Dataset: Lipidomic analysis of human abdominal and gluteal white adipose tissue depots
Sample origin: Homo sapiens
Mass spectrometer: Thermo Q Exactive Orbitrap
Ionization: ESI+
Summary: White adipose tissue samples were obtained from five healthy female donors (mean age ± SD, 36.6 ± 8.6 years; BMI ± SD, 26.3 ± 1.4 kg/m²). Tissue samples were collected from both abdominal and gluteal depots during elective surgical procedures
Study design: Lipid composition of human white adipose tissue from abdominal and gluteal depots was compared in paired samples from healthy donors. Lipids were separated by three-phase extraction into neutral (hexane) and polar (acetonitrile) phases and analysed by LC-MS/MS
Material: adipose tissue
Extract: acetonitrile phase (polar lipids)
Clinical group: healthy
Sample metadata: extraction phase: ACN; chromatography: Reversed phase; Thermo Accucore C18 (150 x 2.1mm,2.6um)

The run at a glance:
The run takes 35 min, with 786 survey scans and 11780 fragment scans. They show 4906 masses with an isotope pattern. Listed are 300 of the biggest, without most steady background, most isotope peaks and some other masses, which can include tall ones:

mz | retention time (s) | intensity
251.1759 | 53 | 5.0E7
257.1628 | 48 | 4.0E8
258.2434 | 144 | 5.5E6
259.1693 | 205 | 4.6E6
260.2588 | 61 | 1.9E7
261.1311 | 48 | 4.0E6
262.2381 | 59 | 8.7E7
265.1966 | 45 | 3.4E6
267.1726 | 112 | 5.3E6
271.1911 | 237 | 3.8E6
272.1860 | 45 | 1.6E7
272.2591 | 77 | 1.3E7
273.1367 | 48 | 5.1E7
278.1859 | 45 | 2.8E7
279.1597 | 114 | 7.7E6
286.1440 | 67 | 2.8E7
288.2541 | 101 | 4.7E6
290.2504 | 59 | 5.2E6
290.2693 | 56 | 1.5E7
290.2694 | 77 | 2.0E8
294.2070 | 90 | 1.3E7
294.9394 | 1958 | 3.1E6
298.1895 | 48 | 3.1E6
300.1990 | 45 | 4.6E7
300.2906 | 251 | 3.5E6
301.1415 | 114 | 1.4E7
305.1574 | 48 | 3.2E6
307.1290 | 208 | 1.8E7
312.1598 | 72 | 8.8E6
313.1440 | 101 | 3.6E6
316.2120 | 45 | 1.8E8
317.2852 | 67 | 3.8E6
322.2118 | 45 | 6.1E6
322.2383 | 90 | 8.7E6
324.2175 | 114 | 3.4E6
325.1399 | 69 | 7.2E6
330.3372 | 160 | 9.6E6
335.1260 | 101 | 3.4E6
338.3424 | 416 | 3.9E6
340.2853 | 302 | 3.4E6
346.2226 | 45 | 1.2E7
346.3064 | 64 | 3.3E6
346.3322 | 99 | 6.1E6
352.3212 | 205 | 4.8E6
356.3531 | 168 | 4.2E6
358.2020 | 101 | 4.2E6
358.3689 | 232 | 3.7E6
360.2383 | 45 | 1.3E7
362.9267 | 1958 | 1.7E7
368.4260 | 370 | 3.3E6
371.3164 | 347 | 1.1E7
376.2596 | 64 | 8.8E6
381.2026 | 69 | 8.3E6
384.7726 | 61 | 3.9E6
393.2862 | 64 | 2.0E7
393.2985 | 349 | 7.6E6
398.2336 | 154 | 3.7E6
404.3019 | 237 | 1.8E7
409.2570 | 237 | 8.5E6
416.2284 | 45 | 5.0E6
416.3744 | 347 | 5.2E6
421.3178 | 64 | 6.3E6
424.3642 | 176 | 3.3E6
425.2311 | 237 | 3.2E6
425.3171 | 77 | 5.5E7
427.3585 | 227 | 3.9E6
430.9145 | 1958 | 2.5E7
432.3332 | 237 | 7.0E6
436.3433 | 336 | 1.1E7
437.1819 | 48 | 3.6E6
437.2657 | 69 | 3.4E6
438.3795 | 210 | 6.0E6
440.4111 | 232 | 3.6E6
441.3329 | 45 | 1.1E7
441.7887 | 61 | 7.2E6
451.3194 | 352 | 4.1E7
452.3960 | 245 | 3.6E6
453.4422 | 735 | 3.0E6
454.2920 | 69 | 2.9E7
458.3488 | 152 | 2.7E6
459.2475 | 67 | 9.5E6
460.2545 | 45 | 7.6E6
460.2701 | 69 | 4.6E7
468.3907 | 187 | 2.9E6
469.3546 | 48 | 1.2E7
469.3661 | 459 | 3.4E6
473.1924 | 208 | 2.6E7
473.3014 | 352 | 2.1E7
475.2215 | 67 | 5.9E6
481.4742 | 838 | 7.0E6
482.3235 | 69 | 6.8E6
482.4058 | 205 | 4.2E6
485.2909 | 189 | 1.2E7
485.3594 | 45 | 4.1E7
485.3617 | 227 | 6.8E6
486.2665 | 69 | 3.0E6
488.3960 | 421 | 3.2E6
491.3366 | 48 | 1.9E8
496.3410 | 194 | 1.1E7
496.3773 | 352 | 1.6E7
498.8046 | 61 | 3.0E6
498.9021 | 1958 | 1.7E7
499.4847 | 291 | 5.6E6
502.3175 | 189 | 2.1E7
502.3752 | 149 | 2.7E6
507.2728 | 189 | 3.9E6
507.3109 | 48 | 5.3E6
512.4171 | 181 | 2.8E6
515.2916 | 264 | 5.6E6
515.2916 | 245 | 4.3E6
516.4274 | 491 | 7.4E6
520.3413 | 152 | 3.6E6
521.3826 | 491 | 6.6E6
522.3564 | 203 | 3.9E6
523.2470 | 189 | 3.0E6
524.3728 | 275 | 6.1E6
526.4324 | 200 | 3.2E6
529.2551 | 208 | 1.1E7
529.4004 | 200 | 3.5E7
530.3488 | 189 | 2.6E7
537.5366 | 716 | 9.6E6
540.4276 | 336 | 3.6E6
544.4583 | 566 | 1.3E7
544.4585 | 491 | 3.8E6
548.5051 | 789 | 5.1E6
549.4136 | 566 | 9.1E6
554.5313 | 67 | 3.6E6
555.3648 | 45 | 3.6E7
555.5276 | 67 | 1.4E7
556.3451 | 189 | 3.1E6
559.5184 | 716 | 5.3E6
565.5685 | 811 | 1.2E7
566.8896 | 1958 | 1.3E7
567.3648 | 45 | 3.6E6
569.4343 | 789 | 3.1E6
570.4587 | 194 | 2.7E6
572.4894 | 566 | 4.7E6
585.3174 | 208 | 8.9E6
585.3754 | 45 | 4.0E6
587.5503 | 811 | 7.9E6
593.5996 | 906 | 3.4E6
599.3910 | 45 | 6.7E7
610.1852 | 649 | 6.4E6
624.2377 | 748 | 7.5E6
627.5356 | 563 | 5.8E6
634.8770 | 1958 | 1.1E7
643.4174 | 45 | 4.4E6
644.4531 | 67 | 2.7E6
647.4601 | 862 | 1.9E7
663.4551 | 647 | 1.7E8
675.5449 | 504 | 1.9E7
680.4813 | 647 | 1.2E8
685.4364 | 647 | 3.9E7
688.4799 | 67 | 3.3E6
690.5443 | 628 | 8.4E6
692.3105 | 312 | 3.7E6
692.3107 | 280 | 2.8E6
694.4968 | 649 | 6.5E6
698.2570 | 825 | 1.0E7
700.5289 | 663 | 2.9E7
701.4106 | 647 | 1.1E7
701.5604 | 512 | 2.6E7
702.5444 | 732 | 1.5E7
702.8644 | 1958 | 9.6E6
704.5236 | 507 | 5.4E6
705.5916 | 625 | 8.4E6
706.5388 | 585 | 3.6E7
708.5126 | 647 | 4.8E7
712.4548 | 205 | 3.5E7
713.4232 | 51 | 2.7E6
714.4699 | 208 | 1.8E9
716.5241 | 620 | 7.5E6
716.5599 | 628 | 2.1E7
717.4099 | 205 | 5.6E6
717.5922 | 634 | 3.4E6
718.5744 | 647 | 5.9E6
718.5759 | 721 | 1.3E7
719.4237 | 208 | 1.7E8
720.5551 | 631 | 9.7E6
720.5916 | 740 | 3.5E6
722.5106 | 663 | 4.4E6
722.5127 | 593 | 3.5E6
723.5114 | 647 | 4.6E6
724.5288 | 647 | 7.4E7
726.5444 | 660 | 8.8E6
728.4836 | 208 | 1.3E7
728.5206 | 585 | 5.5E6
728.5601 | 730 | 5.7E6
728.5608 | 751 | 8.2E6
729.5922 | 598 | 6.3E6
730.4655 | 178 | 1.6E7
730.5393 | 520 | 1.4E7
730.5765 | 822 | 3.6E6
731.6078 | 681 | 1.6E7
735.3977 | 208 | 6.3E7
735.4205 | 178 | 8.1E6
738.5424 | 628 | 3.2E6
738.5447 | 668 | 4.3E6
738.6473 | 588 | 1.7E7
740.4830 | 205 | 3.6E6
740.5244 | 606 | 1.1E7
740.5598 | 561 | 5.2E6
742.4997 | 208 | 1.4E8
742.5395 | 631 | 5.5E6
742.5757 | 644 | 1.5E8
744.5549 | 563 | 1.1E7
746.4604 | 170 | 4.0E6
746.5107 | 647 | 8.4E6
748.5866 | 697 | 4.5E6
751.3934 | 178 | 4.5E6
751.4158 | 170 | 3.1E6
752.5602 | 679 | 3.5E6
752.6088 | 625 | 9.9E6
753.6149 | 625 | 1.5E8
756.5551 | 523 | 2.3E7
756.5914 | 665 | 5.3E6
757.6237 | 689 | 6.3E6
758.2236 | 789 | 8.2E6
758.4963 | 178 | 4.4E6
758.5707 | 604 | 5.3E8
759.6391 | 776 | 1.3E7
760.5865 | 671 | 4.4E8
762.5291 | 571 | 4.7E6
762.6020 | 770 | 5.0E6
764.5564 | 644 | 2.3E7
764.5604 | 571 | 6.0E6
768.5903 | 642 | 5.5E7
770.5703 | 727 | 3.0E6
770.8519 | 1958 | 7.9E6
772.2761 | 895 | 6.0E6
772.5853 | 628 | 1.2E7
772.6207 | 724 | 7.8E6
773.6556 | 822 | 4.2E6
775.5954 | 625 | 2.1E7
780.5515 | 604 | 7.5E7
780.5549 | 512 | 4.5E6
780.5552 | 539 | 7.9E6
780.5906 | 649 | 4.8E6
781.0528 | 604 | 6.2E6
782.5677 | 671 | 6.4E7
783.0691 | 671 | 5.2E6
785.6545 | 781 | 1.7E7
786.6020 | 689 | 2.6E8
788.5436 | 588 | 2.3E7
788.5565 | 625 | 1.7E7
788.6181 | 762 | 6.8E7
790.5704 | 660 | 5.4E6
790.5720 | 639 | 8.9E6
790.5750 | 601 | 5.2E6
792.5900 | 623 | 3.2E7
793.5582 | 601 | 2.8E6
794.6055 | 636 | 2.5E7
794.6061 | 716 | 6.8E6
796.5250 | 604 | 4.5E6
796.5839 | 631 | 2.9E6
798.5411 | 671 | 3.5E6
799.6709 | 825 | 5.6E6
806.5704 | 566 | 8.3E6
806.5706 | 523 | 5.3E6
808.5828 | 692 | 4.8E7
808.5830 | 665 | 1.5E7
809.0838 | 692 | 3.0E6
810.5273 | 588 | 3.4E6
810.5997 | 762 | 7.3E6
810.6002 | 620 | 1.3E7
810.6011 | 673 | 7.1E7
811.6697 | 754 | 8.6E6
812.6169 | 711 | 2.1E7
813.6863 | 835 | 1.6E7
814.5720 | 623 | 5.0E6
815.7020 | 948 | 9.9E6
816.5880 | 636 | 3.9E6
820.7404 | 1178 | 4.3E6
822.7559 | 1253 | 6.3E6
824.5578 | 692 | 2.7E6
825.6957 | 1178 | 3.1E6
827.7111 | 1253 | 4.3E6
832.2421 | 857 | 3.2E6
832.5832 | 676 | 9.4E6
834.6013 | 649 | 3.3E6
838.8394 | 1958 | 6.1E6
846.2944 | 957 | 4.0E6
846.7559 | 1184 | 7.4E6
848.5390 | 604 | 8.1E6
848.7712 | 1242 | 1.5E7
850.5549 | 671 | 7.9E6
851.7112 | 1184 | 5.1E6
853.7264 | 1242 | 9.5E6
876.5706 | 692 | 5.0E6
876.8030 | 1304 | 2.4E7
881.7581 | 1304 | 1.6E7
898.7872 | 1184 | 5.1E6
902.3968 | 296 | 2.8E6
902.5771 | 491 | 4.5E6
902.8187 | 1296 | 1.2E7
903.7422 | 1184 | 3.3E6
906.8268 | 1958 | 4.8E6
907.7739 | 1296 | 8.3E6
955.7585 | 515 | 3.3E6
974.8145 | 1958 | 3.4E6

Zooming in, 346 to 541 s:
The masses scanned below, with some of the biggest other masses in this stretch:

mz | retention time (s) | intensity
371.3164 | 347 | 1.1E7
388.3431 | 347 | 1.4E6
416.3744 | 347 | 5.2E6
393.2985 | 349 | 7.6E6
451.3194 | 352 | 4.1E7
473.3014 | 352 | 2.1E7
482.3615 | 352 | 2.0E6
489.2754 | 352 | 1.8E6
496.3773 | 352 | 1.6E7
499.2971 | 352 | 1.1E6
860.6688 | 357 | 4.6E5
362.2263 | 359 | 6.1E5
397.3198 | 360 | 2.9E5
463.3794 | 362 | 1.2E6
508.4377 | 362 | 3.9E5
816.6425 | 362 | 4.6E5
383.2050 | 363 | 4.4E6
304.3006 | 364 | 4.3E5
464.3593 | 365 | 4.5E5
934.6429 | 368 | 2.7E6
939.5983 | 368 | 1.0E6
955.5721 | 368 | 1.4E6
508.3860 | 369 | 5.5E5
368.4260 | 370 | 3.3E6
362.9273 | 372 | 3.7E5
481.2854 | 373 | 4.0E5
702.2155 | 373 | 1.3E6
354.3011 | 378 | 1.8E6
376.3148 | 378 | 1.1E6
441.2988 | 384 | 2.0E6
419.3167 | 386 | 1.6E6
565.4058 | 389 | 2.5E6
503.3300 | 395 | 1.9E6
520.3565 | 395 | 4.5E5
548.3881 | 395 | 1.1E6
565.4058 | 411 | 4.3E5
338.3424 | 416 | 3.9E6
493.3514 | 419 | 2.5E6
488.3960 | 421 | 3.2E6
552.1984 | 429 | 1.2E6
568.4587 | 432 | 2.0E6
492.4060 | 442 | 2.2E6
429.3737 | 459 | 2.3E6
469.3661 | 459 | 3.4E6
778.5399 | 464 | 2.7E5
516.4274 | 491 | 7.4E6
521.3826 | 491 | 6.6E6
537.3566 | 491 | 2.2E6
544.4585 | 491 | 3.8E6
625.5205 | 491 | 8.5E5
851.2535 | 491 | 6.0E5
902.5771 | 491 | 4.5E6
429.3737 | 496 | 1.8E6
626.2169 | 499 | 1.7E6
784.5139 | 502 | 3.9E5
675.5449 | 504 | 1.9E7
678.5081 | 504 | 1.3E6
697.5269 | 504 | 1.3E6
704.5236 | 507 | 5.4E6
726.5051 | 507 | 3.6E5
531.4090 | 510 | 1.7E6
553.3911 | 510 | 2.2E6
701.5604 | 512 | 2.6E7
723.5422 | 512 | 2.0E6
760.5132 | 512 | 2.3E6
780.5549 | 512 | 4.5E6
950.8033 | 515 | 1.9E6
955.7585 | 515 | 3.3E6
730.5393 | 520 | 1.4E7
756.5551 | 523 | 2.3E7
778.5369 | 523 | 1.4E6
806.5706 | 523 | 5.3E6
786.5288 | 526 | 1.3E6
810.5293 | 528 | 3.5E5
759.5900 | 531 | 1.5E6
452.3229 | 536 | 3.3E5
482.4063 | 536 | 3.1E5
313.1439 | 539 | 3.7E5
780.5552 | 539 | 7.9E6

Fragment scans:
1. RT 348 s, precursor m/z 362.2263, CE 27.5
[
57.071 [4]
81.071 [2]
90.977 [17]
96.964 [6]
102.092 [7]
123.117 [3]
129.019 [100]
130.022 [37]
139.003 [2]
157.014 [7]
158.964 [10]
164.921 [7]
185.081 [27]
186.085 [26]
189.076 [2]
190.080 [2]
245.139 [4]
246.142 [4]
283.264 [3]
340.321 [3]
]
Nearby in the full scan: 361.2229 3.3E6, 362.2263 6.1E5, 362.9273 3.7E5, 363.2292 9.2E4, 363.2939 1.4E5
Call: Likely Tributyl citrate, CCCCOC(=O)CC(O)(CC(=O)OCCCC)C(=O)OCCCC (C18H32O7, [M+H]+). Class: Carboxylic acids and derivatives. What was isolated is the M+1 isotope of that ion.

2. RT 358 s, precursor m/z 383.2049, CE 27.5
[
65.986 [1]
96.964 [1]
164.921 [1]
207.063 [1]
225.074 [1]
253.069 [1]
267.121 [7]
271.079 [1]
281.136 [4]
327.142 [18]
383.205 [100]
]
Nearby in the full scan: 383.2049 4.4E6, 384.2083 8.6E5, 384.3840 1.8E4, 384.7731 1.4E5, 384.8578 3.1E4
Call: Likely Tributyl citrate, CCCCOC(=O)CC(O)(CC(=O)OCCCC)C(=O)OCCCC (C18H32O7, [M+Na]+). Class: Carboxylic acids and derivatives.
Ranked candidates for C18H32O7 [M+Na]+: Tributyl citrate, CCCCOC(=O)CC(O)(CC(=O)OCCCC)C(=O)OCCCC (0.88); tris(2-methylpropyl) 2-hydroxypropane-1,2,3-tricarboxylate, CC(C)COC(=O)CC(O)(CC(=O)OCC(C)C)C(=O)OCC(C)C (0.06); other (0.06)
Peak assignments: 207.063 C9H12NaO4+; 225.074 C9H14NaO5+; 253.069 C10H14NaO6+; 267.121 C12H20NaO5+; 271.079 C10H16NaO7+; 281.136 C13H22NaO5+; 327.142 C14H24NaO7+; 383.205 C18H32NaO7+ precursor

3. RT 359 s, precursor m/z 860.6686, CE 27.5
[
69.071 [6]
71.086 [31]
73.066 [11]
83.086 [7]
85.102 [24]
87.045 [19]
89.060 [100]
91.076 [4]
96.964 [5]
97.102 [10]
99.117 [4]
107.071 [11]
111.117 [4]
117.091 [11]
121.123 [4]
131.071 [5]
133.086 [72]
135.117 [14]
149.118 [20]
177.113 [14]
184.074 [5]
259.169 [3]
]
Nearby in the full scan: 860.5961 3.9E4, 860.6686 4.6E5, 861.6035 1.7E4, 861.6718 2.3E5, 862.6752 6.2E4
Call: Tentatively CCCCCCCCCCCCCCCCCCOCCOCCOCCOCCOCCOCCOCCOCCOCCOCCOCCOCCOCCO or a related isomer (C44H90O14, [M+NH4]+).
Peak assignments: 69.071 C5H9+; 71.086 C5H11+; 73.066 C4H9O+; 83.086 C6H11+; 85.102 C6H13+; 87.045 C4H7O2+; 89.060 C4H9O2+; 97.102 C7H13+; 107.071 C4H11O3+; 117.091 C6H13O2+; 131.071 C6H11O3+; 133.086 C6H13O3+; 135.117 C10H15+; 149.118 C7H17O3+; 177.113 C8H17O4+

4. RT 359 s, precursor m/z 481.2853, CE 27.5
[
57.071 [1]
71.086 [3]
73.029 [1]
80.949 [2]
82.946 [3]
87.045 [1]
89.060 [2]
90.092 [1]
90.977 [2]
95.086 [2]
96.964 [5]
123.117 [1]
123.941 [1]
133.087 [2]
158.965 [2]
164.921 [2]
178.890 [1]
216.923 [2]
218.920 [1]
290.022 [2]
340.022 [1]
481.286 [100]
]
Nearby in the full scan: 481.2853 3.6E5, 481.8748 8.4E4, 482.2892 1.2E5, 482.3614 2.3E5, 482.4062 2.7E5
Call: Tentative composition C28H43NaO3P+. Another ion of the same compound would help confirm this.

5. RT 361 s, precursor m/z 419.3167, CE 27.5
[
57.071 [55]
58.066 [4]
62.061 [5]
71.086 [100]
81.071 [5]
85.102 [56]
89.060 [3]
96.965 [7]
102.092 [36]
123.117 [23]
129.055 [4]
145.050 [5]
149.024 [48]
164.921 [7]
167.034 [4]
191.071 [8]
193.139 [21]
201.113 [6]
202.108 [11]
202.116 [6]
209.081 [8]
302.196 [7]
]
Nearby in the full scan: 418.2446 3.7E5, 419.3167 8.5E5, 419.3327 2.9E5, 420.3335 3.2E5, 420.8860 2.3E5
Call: Low-mass fragments fit 123.117 C9H15+, 102.092 C5H12NO+, 85.102 C6H13+. No formula scored well. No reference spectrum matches.

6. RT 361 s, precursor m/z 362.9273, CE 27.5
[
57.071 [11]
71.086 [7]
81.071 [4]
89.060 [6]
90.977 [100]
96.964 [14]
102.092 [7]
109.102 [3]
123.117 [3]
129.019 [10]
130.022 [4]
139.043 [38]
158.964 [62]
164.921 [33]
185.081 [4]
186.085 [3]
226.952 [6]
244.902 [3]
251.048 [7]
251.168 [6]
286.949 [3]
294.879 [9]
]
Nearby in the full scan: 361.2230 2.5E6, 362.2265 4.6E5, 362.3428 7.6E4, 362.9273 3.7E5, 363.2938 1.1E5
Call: Likely salt cluster ion. The spectrum may be mixed.

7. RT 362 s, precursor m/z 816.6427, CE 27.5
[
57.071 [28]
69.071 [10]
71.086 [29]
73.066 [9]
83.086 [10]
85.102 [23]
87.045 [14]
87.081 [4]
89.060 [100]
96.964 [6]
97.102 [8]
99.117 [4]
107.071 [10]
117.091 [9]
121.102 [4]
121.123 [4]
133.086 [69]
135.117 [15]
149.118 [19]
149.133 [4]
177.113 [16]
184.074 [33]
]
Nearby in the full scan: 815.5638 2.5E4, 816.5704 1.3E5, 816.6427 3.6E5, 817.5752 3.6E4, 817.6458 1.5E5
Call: Low-mass fragments fit 149.118 C7H17O3+, 135.117 C10H15+, 133.086 C6H13O3+, 117.091 C6H13O2+, 107.071 C4H11O3+, 97.102 C7H13+, 89.060 C4H9O2+, 87.045 C4H7O2+, 85.102 C6H13+, 83.086 C6H11+. Commonly read as 133.086 (polyethylene glycol unit), 89.060 (polyethylene glycol unit), though other structures fit. No formula scored well. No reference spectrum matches.

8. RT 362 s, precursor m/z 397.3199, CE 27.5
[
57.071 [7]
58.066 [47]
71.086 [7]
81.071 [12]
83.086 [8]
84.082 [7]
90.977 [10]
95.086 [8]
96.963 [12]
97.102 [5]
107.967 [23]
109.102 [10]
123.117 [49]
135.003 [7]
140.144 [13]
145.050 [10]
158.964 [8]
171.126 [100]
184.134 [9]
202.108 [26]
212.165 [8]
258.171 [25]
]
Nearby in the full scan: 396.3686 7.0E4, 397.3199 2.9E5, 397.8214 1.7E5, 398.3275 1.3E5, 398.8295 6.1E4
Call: Low-mass fragments fit 145.050 C6H9O4+, 140.144 C9H18N+, 123.117 C9H15+, 109.102 C8H13+, 95.086 C7H11+, 84.082 C5H10N+, 83.086 C6H11+, 81.071 C6H9+. No formula scored well. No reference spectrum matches.

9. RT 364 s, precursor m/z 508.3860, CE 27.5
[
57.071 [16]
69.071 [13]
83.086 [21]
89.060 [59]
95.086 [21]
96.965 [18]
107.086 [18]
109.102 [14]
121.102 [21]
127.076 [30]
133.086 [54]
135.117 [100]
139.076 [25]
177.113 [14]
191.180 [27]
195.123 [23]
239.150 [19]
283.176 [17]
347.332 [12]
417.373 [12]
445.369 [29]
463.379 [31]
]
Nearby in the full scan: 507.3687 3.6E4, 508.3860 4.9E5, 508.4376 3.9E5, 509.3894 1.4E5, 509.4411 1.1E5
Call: C26H54NO8+; most likely C26H50O8 as [M+NH4]+. No structure assigned.
Peak assignments: 57.071 C4H9+; 69.071 C5H9+; 83.086 C6H11+; 89.060 C4H9O2+; 95.086 C7H11+; 107.086 C8H11+; 109.102 C8H13+; 121.102 C9H13+; 127.076 C7H11O2+; 133.086 C6H13O3+; 135.117 C10H15+; 139.076 C8H11O2+; 177.113 C8H17O4+; 191.180 C14H23+; 195.123 C8H19O5+; 239.150 C10H23O6+; 283.176 C12H27O7+; 347.332 C24H43O+

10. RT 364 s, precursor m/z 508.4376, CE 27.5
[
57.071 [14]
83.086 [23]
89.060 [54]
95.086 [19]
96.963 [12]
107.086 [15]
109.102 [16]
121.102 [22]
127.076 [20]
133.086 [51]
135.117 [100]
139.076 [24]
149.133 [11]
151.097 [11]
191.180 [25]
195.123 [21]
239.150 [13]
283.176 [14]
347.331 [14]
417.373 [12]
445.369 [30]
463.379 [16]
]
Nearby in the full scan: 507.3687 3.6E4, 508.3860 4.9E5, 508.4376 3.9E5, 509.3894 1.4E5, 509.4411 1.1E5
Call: Tentative composition C31H58NO4+. The spectrum may be mixed.
Peak assignments: 57.071 C4H9+; 83.086 C6H11+; 95.086 C7H11+; 107.086 C8H11+; 109.102 C8H13+; 121.102 C9H13+; 127.076 C7H11O2+; 135.117 C10H15+; 139.076 C8H11O2+; 149.133 C11H17+; 151.097 C6H15O4+; 191.180 C14H23+; 347.331 C24H43O+; 417.373 C28H49O2+; 445.369 C29H49O3+; 463.379 C29H51O4+

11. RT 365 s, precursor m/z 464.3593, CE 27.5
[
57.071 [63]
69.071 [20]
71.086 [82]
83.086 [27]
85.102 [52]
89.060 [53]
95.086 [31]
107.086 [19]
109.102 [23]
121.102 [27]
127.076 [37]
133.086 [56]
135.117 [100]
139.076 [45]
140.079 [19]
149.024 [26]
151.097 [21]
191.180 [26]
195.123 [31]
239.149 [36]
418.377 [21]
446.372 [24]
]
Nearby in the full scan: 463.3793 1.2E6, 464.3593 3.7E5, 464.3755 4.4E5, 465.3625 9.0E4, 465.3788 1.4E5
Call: Tentative composition C24H50NO7+. This spectrum alone may not be enough to confirm it. The spectrum may be mixed.
Ranked candidates for C24H46O7 [M+NH4]+: Tetraethylene glycol di(2-ethylhexanoate), CCCCC(CC)C(=O)OCCOCCOCCOCCOC(=O)C(CC)CCCC (0.48); 2-[2-[2-(2-octanoyloxyethoxy)ethoxy]ethoxy]ethyl octanoate, CCCCCCCC(=O)OCCOCCOCCOCCOC(=O)CCCCCCC (0.03); other (0.49)
Peak assignments: 57.071 C4H9+; 69.071 C5H9+; 71.086 C5H11+; 83.086 C6H11+; 85.102 C6H13+; 95.086 C7H11+; 107.086 C8H11+; 109.102 C8H13+; 121.102 C9H13+; 127.076 C7H11O2+; 135.117 C10H15+; 139.076 C8H11O2+; 149.024 C8H5O3+; 151.097 C6H15O4+; 191.180 C14H23+; 195.123 C8H19O5+; 239.149 C10H23O6+

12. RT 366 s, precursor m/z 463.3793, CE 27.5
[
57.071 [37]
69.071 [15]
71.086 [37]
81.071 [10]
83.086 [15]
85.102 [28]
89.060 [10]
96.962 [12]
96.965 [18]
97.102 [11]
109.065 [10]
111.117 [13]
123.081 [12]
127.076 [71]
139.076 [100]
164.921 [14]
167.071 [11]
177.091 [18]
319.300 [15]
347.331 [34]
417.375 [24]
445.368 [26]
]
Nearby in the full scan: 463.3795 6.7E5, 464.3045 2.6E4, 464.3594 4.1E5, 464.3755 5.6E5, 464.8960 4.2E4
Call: The ion is C29H51O4+.
Peak assignments: 57.071 C4H9+; 69.071 C5H9+; 71.086 C5H11+; 81.071 C6H9+; 83.086 C6H11+; 85.102 C6H13+; 97.102 C7H13+; 109.065 C7H9O+; 111.117 C8H15+; 123.081 C8H11O+; 127.076 C7H11O2+; 139.076 C8H11O2+; 167.071 C9H11O3+; 177.091 C11H13O2+; 319.300 C22H39O+; 347.331 C24H43O+; 417.375 C28H49O2+; 445.368 C29H49O3+

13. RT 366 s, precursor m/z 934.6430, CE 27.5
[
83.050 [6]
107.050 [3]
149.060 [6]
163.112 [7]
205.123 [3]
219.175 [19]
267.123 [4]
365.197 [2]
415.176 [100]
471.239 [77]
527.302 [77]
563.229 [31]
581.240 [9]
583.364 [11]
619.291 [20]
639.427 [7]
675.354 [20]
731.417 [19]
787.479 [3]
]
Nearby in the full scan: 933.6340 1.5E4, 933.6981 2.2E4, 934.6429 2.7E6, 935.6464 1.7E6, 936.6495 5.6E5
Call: Tentatively CC(C)(C)c1cc(CCC(=O)OCC(CO)(COC(=O)CCc2cc(C(C)(C)C)c(O)c(C(C)(C)C)c2)COC(=O)CCc2cc(C(C)(C)C)c(O)c(C(C)(C)C)c2)cc(C(C)(C)C)c1O (C56H84O10, [M+NH4]+).
Ranked candidates for C56H84O10 [M+NH4]+: CC(C)(C)c1cc(CCC(=O)OCC(CO)(COC(=O)CCc2cc(C(C)(C)C)c(O)c(C(C)(C)C)c2)COC(=O)CCc2cc(C(C)(C)C)c(O)c(C(C)(C)C)c2)cc(C(C)(C)C)c1O (0.70); other (0.30)
Peak assignments: 83.050 C5H7O+; 149.060 C9H9O2+; 163.112 C11H15O+; 219.175 C15H23O+; 415.176 C23H27O7+; 471.239 C27H35O7+; 527.302 C31H43O7+; 581.240 C32H37O10+; 583.364 C35H51O7+; 639.427 C39H59O7+

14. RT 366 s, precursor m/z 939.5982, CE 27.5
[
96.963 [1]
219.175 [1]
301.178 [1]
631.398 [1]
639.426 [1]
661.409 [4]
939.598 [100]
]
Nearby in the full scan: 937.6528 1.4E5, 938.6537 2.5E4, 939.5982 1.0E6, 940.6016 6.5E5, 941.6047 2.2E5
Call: Elutes with scan 13, and the two masses fit one molecule, C56H84O10, as [M+NH4]+ there and [M+Na]+ here. Likely CC(C)(C)c1cc(CCC(=O)OCC(CO)(COC(=O)CCc2cc(C(C)(C)C)c(O)c(C(C)(C)C)c2)COC(=O)CCc2cc(C(C)(C)C)c(O)c(C(C)(C)C)c2)cc(C(C)(C)C)c1O (C56H84O10, [M+Na]+).
Ranked candidates for C56H84O10 [M+Na]+: CC(C)(C)c1cc(CCC(=O)OCC(CO)(COC(=O)CCc2cc(C(C)(C)C)c(O)c(C(C)(C)C)c2)COC(=O)CCc2cc(C(C)(C)C)c(O)c(C(C)(C)C)c2)cc(C(C)(C)C)c1O (0.72); other (0.28)
Peak assignments: 219.175 C15H23O+ (piece *Cc1cc(C(C)(C)C)c(O)c(C(C)(C)C)c1); 301.178 C17H26NaO3+; 631.398 C38H56NaO6+; 661.409 C39H58NaO7+; 939.598 C56H84NaO10+ precursor

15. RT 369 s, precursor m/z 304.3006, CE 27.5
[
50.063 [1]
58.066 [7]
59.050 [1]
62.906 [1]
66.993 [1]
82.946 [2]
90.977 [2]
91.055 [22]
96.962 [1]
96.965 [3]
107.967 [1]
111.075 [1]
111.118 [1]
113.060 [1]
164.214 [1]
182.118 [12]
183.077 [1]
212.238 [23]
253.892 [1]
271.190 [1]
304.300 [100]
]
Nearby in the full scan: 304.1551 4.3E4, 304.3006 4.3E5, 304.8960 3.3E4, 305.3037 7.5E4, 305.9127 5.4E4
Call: Tentatively Benzododecinium, CCCCCCCCCCCC[N+](C)(C)Cc1ccccc1 or a related isomer (C21H38N, [M]+). This spectrum alone may not be enough to confirm it.
Peak assignments: 58.066 C3H8N+; 91.055 C7H7+; 212.238 C14H30N+; 304.300 C21H38N+ precursor

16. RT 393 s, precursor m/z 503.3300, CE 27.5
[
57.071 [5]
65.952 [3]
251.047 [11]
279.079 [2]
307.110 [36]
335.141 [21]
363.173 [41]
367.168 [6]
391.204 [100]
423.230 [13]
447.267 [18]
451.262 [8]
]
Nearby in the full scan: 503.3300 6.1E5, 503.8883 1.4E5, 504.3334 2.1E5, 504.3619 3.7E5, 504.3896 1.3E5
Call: Tentatively bis(2,4-ditert-butylphenyl) ethyl phosphate, CCOP(=O)(Oc1ccc(C(C)(C)C)cc1C(C)(C)C)Oc1ccc(C(C)(C)C)cc1C(C)(C)C (C30H47O4P, [M+H]+).
Ranked candidates for C30H47O4P [M+H]+: bis(2,4-ditert-butylphenyl) ethyl phosphate, CCOP(=O)(Oc1ccc(C(C)(C)C)cc1C(C)(C)C)Oc1ccc(C(C)(C)C)cc1C(C)(C)C (0.66); other (0.34)
Peak assignments: 57.071 C4H9+; 251.047 C12H12O4P+; 307.110 C16H20O4P+; 335.141 C18H24O4P+; 363.173 C20H28O4P+; 391.204 C22H32O4P+; 447.267 C26H40O4P+

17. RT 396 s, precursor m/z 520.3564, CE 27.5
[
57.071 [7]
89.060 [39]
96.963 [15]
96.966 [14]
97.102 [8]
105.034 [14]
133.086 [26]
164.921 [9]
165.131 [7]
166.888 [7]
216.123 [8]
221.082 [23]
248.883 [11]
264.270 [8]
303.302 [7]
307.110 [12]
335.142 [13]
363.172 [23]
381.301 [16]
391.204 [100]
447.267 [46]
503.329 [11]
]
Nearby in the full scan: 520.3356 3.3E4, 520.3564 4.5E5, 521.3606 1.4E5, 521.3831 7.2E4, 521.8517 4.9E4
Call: Elutes with scan 16, and the two masses fit one molecule, C30H47O4P, as [M+H]+ there and [M+NH4]+ here. The ion is then C30H51NO4P+.
Peak assignments: 57.071 C4H9+; 97.102 C7H13+; 105.034 C7H5O+; 264.270 C18H34N+; 307.110 C16H20O4P+; 335.142 C18H24O4P+; 391.204 C22H32O4P+; 447.267 C26H40O4P+; 503.329 C30H48O4P+

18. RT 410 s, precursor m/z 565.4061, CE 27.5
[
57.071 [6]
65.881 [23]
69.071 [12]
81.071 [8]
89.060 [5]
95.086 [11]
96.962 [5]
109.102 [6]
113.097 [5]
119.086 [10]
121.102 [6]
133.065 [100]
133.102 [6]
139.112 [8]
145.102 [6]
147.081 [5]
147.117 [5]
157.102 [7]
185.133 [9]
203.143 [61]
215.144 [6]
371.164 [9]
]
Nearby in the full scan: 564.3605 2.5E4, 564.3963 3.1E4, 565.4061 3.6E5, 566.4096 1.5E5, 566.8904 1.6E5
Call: Tentatively Canthaxanthin (Euglenanone), CC(C=CC=C(C)C=CC1=C(C)C(=O)CCC1(C)C)=CC=CC=C(C)C=CC=C(C)C=CC1=C(C)C(=O)CCC1(C)C (C40H52O2, [M+H]+).
Ranked candidates for C40H52O2 [M+H]+: Canthaxanthin (Euglenanone), CC(C=CC=C(C)C=CC1=C(C)C(=O)CCC1(C)C)=CC=CC=C(C)C=CC=C(C)C=CC1=C(C)C(=O)CCC1(C)C (0.51); CC(C=CC=C(C)C=CC1=CC(=O)C(C)CC1(C)C)=CC=CC=C(C)C=CC=C(C)C=CC1=C(C)C(=O)CCC1(C)C (0.09); CC(C)=CCC(=O)C(C)=CC=CC(C)=CC=CC(C)=CC=CC=C(C)C=CC=C(C)C=CC1=C(C)C(=O)CCC1(C)C (0.09); CC(=O)C1=C(C=CC(C)=CC=CC(C)=CC=CC=C(C)C=CC=C(C)C=CC2=C(C(C)=O)CCC2(C)C)C(C)(C)CC1 (0.07); CC(C=CC=C(C)C=CC1=C(C)C(=O)CCC1(C)C)=CC=CC=C(C)C=CC=C(C)C=CC1C=C(C)C(=O)CC1(C)C (0.03); other (0.21)
Peak assignments: 57.071 C4H9+; 69.071 C5H9+; 81.071 C6H9+; 95.086 C7H11+; 109.102 C8H13+; 113.097 C7H13O+; 119.086 C9H11+; 121.102 C9H13+; 133.065 C9H9O+; 133.102 C10H13+; 139.112 C9H15O+; 145.102 C11H13+; 147.081 C10H11O+; 147.117 C11H15+; 157.102 C12H13+; 185.133 C14H17+; 203.143 C14H19O+; 215.144 C15H19O+

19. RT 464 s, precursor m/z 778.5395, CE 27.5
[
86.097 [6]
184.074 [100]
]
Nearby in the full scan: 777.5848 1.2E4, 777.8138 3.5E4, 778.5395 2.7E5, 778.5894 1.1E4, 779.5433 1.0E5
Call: Level 3: PC 36:6 | C44H76NO8P | [M+H]+.
Peak assignments: 86.097 C5H12N+; 184.074 C5H15NO4P+

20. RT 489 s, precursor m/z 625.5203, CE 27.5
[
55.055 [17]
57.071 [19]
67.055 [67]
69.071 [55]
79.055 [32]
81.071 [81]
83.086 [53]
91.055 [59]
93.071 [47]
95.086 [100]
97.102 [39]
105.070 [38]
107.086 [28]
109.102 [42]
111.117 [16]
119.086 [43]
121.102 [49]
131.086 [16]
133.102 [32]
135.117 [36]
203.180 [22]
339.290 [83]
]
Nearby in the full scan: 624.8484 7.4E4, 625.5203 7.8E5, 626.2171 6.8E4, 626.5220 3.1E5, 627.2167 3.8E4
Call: The ion is C41H69O4+.
Peak assignments: 55.055 C4H7+; 57.071 C4H9+; 67.055 C5H7+; 69.071 C5H9+; 79.055 C6H7+; 81.071 C6H9+; 83.086 C6H11+; 91.055 C7H7+; 93.071 C7H9+; 95.086 C7H11+; 97.102 C7H13+; 105.070 C8H9+; 107.086 C8H11+; 109.102 C8H13+; 111.117 C8H15+; 119.086 C9H11+; 121.102 C9H13+; 131.086 C10H11+; 133.102 C10H13+; 135.117 C10H15+; 203.180 C15H23+; 339.290 C21H39O3+

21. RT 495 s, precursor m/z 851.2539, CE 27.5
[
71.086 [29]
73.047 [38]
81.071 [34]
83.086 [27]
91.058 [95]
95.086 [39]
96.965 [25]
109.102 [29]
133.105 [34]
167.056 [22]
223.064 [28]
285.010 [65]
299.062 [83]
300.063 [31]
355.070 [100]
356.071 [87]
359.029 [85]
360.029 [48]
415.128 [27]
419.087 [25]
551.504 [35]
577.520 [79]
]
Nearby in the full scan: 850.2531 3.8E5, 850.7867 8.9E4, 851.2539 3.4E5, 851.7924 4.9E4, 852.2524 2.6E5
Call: Low-mass fragments fit 109.102 C8H13+, 95.086 C7H11+, 83.086 C6H11+, 81.071 C6H9+, 71.086 C5H11+. No formula scored well. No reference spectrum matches.

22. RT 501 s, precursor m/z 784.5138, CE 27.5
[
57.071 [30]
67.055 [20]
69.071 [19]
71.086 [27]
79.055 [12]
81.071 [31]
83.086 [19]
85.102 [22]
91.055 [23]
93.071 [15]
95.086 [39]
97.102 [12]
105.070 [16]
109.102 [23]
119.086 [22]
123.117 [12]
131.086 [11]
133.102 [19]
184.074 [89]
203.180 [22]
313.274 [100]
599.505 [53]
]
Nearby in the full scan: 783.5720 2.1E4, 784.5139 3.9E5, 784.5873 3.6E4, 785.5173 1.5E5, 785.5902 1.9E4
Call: Lipid: PS 36:4 (C42H74NO10P, [M+H]+).
Peak assignments: 57.071 C4H9+; 67.055 C5H7+; 69.071 C5H9+; 71.086 C5H11+; 79.055 C6H7+; 81.071 C6H9+; 83.086 C6H11+; 85.102 C6H13+; 91.055 C7H7+; 93.071 C7H9+; 95.086 C7H11+; 97.102 C7H13+; 105.070 C8H9+; 109.102 C8H13+; 119.086 C9H11+; 123.117 C9H15+; 131.086 C10H11+; 133.102 C10H13+; 203.180 C15H23+; 313.274 C19H37O3+; 599.505 C39H67O4+

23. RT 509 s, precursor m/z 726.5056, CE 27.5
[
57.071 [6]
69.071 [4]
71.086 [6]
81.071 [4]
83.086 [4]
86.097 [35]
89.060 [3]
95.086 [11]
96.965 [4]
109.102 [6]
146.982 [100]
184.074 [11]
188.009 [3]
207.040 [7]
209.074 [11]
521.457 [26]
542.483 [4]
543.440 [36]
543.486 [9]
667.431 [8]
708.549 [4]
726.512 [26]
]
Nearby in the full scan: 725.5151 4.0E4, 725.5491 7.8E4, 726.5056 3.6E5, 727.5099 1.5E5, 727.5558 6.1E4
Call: Probably PC 30:1, C38H74NO8P, as [M+Na]+.
Peak assignments: 57.071 C4H9+; 69.071 C5H9+; 71.086 C5H11+; 81.071 C6H9+; 86.097 C5H12N+; 95.086 C7H11+; 109.102 C8H13+; 146.982 C2H5NaO4P+; 207.040 C5H13NaO5P+; 543.440 C33H60NaO4+; 726.512 C38H74NNaO8P+ precursor

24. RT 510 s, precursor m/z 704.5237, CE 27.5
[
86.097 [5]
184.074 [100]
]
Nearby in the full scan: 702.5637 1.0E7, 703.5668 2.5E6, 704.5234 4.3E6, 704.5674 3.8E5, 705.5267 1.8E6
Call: Elutes with scan 23, and together they fit one molecule, C38H74NO8P, as [M+Na]+ there and [M+H]+ here. Fragments are those of a phosphatidylcholine. Mass fits PC 30:1, C38H74NO8P, as [M+H]+.
Peak assignments: 86.097 C5H12N+; 184.074 C5H15NO4P+

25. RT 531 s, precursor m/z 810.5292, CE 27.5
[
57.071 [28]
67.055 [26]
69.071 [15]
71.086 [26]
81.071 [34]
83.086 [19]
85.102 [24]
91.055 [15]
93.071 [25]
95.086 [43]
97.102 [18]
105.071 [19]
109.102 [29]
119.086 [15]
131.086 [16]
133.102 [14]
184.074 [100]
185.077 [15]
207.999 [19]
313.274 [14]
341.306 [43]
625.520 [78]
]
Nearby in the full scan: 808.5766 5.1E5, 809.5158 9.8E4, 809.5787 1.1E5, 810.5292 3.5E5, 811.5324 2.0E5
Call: C44H77NO10P+; most likely C44H76NO10P as [M+H]+. No structure assigned. Class: Glycerophospholipids.
Peak assignments: 57.071 C4H9+; 67.055 C5H7+; 69.071 C5H9+; 71.086 C5H11+; 81.071 C6H9+; 83.086 C6H11+; 85.102 C6H13+; 91.055 C7H7+; 93.071 C7H9+; 95.086 C7H11+; 97.102 C7H13+; 105.071 C8H9+; 109.102 C8H13+; 119.086 C9H11+; 131.086 C10H11+; 133.102 C10H13+; 184.074 C5H15NO4P+; 313.274 C19H37O3+; 341.306 C21H41O3+

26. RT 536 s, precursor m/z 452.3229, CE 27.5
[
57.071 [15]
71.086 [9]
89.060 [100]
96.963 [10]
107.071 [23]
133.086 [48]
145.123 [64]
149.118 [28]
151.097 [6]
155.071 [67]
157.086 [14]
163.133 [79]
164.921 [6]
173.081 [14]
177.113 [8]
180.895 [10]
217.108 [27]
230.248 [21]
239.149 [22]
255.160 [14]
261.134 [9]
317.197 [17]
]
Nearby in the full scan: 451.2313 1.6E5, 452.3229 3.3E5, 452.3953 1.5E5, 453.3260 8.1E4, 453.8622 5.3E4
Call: The ion is C22H46NO8+.
Peak assignments: 57.071 C4H9+; 71.086 C5H11+; 89.060 C4H9O2+; 107.071 C4H11O3+; 133.086 C6H13O3+; 145.123 C8H17O2+; 149.118 C7H17O3+; 151.097 C6H15O4+; 155.071 C8H11O3+; 157.086 C8H13O3+; 163.133 C8H19O3+; 173.081 C8H13O4+; 177.113 C8H17O4+; 217.108 C10H17O5+; 230.248 C14H32NO+; 239.149 C10H23O6+

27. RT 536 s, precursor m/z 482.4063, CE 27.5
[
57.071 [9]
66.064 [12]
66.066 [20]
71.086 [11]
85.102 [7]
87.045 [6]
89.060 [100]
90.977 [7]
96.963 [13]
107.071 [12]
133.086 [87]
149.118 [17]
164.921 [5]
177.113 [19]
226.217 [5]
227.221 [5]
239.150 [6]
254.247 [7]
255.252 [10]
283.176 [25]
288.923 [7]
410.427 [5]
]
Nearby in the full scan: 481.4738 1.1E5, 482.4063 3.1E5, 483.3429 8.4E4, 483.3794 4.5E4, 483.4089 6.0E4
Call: C25H56NO7+; most likely C25H52O7 as [M+NH4]+. No structure assigned.
Ranked candidates for C25H52O7 [M+NH4]+: CCCCCCCCCCCCCOCCOCCOCCOCCOCCOCCO (0.12); CCCCCCCCCCCC(C)OCCOCCOCCOCCOCCOCCO (in silico) (0.06); other (0.82)
Peak assignments: 57.071 C4H9+; 71.086 C5H11+; 85.102 C6H13+; 87.045 C4H7O2+; 107.071 C4H11O3+; 149.118 C7H17O3+; 226.217 C14H28NO+; 239.150 C10H23O6+; 283.176 C12H27O7+

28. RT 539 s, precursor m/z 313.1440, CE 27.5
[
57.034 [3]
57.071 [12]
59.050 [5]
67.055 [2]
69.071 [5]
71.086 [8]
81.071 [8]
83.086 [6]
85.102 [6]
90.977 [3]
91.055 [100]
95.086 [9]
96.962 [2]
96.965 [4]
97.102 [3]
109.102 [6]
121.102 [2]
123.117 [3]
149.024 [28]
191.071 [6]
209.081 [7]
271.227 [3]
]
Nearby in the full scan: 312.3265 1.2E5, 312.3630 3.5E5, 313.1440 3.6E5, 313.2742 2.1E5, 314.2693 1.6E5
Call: The ion is C19H21O4+. Class: Benzene and substituted derivatives. May be an in-source fragment.
Peak assignments: 57.071 C4H9+; 59.050 C3H7O+; 69.071 C5H9+; 71.086 C5H11+; 81.071 C6H9+; 83.086 C6H11+; 85.102 C6H13+; 91.055 C7H7+; 95.086 C7H11+; 109.102 C8H13+; 149.024 C8H5O3+; 191.071 C11H11O3+; 209.081 C11H13O4+

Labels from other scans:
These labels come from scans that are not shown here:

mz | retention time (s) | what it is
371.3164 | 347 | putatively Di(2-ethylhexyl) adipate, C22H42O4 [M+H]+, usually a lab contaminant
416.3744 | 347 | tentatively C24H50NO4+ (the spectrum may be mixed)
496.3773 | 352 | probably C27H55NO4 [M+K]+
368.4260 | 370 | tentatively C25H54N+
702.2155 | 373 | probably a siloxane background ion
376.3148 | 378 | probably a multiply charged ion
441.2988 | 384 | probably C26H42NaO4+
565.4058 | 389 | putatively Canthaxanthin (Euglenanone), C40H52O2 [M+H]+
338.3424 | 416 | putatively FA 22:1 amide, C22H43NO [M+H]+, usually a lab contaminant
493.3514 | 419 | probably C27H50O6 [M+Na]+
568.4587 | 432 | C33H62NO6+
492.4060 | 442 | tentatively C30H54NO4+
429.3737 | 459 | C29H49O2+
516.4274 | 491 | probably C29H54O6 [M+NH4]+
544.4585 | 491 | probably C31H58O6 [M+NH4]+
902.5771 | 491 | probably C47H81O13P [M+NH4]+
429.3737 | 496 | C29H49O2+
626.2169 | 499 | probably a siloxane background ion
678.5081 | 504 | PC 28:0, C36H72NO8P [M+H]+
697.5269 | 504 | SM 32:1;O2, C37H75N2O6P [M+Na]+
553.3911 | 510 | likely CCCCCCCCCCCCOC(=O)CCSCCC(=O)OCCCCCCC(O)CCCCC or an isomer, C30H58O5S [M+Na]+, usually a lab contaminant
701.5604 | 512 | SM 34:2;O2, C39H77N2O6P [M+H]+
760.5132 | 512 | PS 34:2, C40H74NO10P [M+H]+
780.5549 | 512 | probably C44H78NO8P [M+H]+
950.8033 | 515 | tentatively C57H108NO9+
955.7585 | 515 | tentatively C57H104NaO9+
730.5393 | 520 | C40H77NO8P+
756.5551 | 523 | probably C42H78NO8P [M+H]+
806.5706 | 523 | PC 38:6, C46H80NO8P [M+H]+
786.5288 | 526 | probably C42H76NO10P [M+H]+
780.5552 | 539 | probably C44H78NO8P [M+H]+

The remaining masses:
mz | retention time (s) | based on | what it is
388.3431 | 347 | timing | probably [M+NH4]+ of the molecule that gives 371.3164 (putatively Di(2-ethylhexyl) adipate), usually a lab contaminant
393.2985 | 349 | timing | probably [M+Na]+ of the molecule that gives 371.3164 (putatively Di(2-ethylhexyl) adipate), usually a lab contaminant
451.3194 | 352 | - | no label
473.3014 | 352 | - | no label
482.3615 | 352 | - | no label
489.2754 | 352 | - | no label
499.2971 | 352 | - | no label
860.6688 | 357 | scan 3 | tentatively CCCCCCCCCCCCCCCCCCOCCOCCOCCOCCOCCOCCOCCOCCOCCOCCOCCOCCOCCO or an isomer, C44H90O14 [M+NH4]+, usually a lab contaminant
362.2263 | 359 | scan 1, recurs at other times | perhaps an isotope peak of C18H33O7+ (perhaps background, or a peak's tail)
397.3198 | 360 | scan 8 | no label
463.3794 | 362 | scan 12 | C29H51O4+
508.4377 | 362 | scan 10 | tentatively C31H58NO4+ (the spectrum may be mixed)
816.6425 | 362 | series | likely an ethoxylated polymer, in a series with steps of C2H4O
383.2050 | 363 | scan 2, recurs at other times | likely Tributyl citrate, C18H32O7 [M+Na]+, usually a lab contaminant (perhaps background, or a peak's tail)
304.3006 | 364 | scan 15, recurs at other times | tentatively Benzododecinium or an isomer, C21H38N [M]+, usually a lab contaminant (perhaps background, or a peak's tail)
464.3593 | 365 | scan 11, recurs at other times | tentatively C24H50NO7+ (the spectrum may be mixed) (perhaps background, or a peak's tail)
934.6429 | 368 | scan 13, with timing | probably [M+NH4]+ of the molecule that gives 939.5983 (C56H84O10), usually a lab contaminant
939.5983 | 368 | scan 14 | likely CC(C)(C)c1cc(CCC(=O)OCC(CO)(COC(=O)CCc2cc(C(C)(C)C)c(O)c(C(C)(C)C)c2)COC(=O)CCc2cc(C(C)(C)C)c(O)c(C(C)(C)C)c2)cc(C(C)(C)C)c1O, C56H84O10 [M+Na]+, usually a lab contaminant
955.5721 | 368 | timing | probably [M+K]+ of the molecule that gives 939.5983 (C56H84O10), usually a lab contaminant
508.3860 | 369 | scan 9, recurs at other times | probably C26H50O8 [M+NH4]+ (perhaps background, or a peak's tail)
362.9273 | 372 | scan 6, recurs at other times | probably a salt cluster ion (perhaps background, or a peak's tail)
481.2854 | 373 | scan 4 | tentatively C28H43NaO3P+
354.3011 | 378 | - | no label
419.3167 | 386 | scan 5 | no label
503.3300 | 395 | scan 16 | tentatively bis(2,4-ditert-butylphenyl) ethyl phosphate, C30H47O4P [M+H]+, usually a lab contaminant
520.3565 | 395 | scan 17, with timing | probably [M+NH4]+ of the molecule that gives 503.3300 (tentatively bis(2,4-ditert-butylphenyl) ethyl phosphate), usually a lab contaminant
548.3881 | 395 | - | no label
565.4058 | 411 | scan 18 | tentatively Canthaxanthin (Euglenanone), C40H52O2 [M+H]+
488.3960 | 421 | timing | probably [M+NH4]+ of the molecule that gives 493.3514 (C27H50O6)
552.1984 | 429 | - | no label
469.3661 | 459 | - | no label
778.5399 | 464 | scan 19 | PC 36:6, C44H76NO8P [M+H]+
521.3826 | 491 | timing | probably [M+Na]+ of the molecule that gives 516.4274 (C29H54O6)
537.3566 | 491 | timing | probably [M+K]+ of the molecule that gives 516.4274 (C29H54O6)
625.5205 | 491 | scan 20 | C41H69O4+
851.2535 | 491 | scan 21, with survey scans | probably an isotope peak of 850.2527
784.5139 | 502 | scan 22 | PS 36:4, C42H74NO10P [M+H]+
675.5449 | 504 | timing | probably [M+H]+ of the molecule that gives 697.5269 (SM 32:1;O2)
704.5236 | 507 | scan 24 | PC 30:1, C38H74NO8P [M+H]+
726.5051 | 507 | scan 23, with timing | probably [M+Na]+ of the molecule that gives 704.5236 (PC 30:1)
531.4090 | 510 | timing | probably [M+H]+ of the molecule that gives 553.3911 (likely CCCCCCCCCCCCOC(=O)CCSCCC(=O)OCCCCCCC(O)CCCCC or an isomer), usually a lab contaminant
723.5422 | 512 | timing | probably [M+Na]+ of the molecule that gives 701.5604 (SM 34:2;O2)
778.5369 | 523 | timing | probably [M+Na]+ of the molecule that gives 756.5551 (C42H78NO8P)
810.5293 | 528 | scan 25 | probably C44H76NO10P [M+H]+
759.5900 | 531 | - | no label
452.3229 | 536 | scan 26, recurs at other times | C22H46NO8+ (perhaps background, or a peak's tail)
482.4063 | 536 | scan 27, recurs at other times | probably C25H52O7 [M+NH4]+ (perhaps background, or a peak's tail)
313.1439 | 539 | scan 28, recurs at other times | C19H21O4+ (perhaps background, or a peak's tail)

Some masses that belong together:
- At 347 s, 3 masses probably come from one molecule, putatively Di(2-ethylhexyl) adipate (C22H42O4), usually a lab contaminant: 371.3164 [M+H]+, 393.2985 [M+Na]+ and 388.3431 [M+NH4]+.
- At 368 s, 3 masses probably come from one molecule, likely CC(C)(C)c1cc(CCC(=O)OCC(CO)(COC(=O)CCc2cc(C(C)(C)C)c(O)c(C(C)(C)C)c2)COC(=O)CCc2cc(C(C)(C)C)c(O)c(C(C)(C)C)c2)cc(C(C)(C)C)c1O (C56H84O10), usually a lab contaminant: 939.5983 [M+Na]+, 934.6429 [M+NH4]+ and 955.5721 [M+K]+.
- At 395 s, 2 masses probably come from one molecule, tentatively bis(2,4-ditert-butylphenyl) ethyl phosphate (C30H47O4P), usually a lab contaminant: 503.3300 [M+H]+ and 520.3565 [M+NH4]+.
- At 419 s, 2 masses probably come from one molecule, C27H50O6: 493.3514 [M+Na]+ and 488.3960 [M+NH4]+.
- At 491 s, 3 masses probably come from one molecule, C29H54O6: 516.4274 [M+NH4]+, 521.3826 [M+Na]+ and 537.3566 [M+K]+.
- At 504 s, 2 masses probably come from one molecule, SM 32:1;O2 (C37H75N2O6P): 697.5269 [M+Na]+ and 675.5449 [M+H]+.
- At 507 s, 2 masses probably come from one molecule, PC 30:1 (C38H74NO8P): 704.5236 [M+H]+ and 726.5051 [M+Na]+.
- At 510 s, 2 masses probably come from one molecule, likely CCCCCCCCCCCCOC(=O)CCSCCC(=O)OCCCCCCC(O)CCCCC or an isomer (C30H58O5S), usually a lab contaminant: 553.3911 [M+Na]+ and 531.4090 [M+H]+.
- At 512 s, 2 masses probably come from one molecule, SM 34:2;O2 (C39H77N2O6P): 701.5604 [M+H]+ and 723.5422 [M+Na]+.
- At 523 s, 2 masses probably come from one molecule, C42H78NO8P: 756.5551 [M+H]+ and 778.5369 [M+Na]+.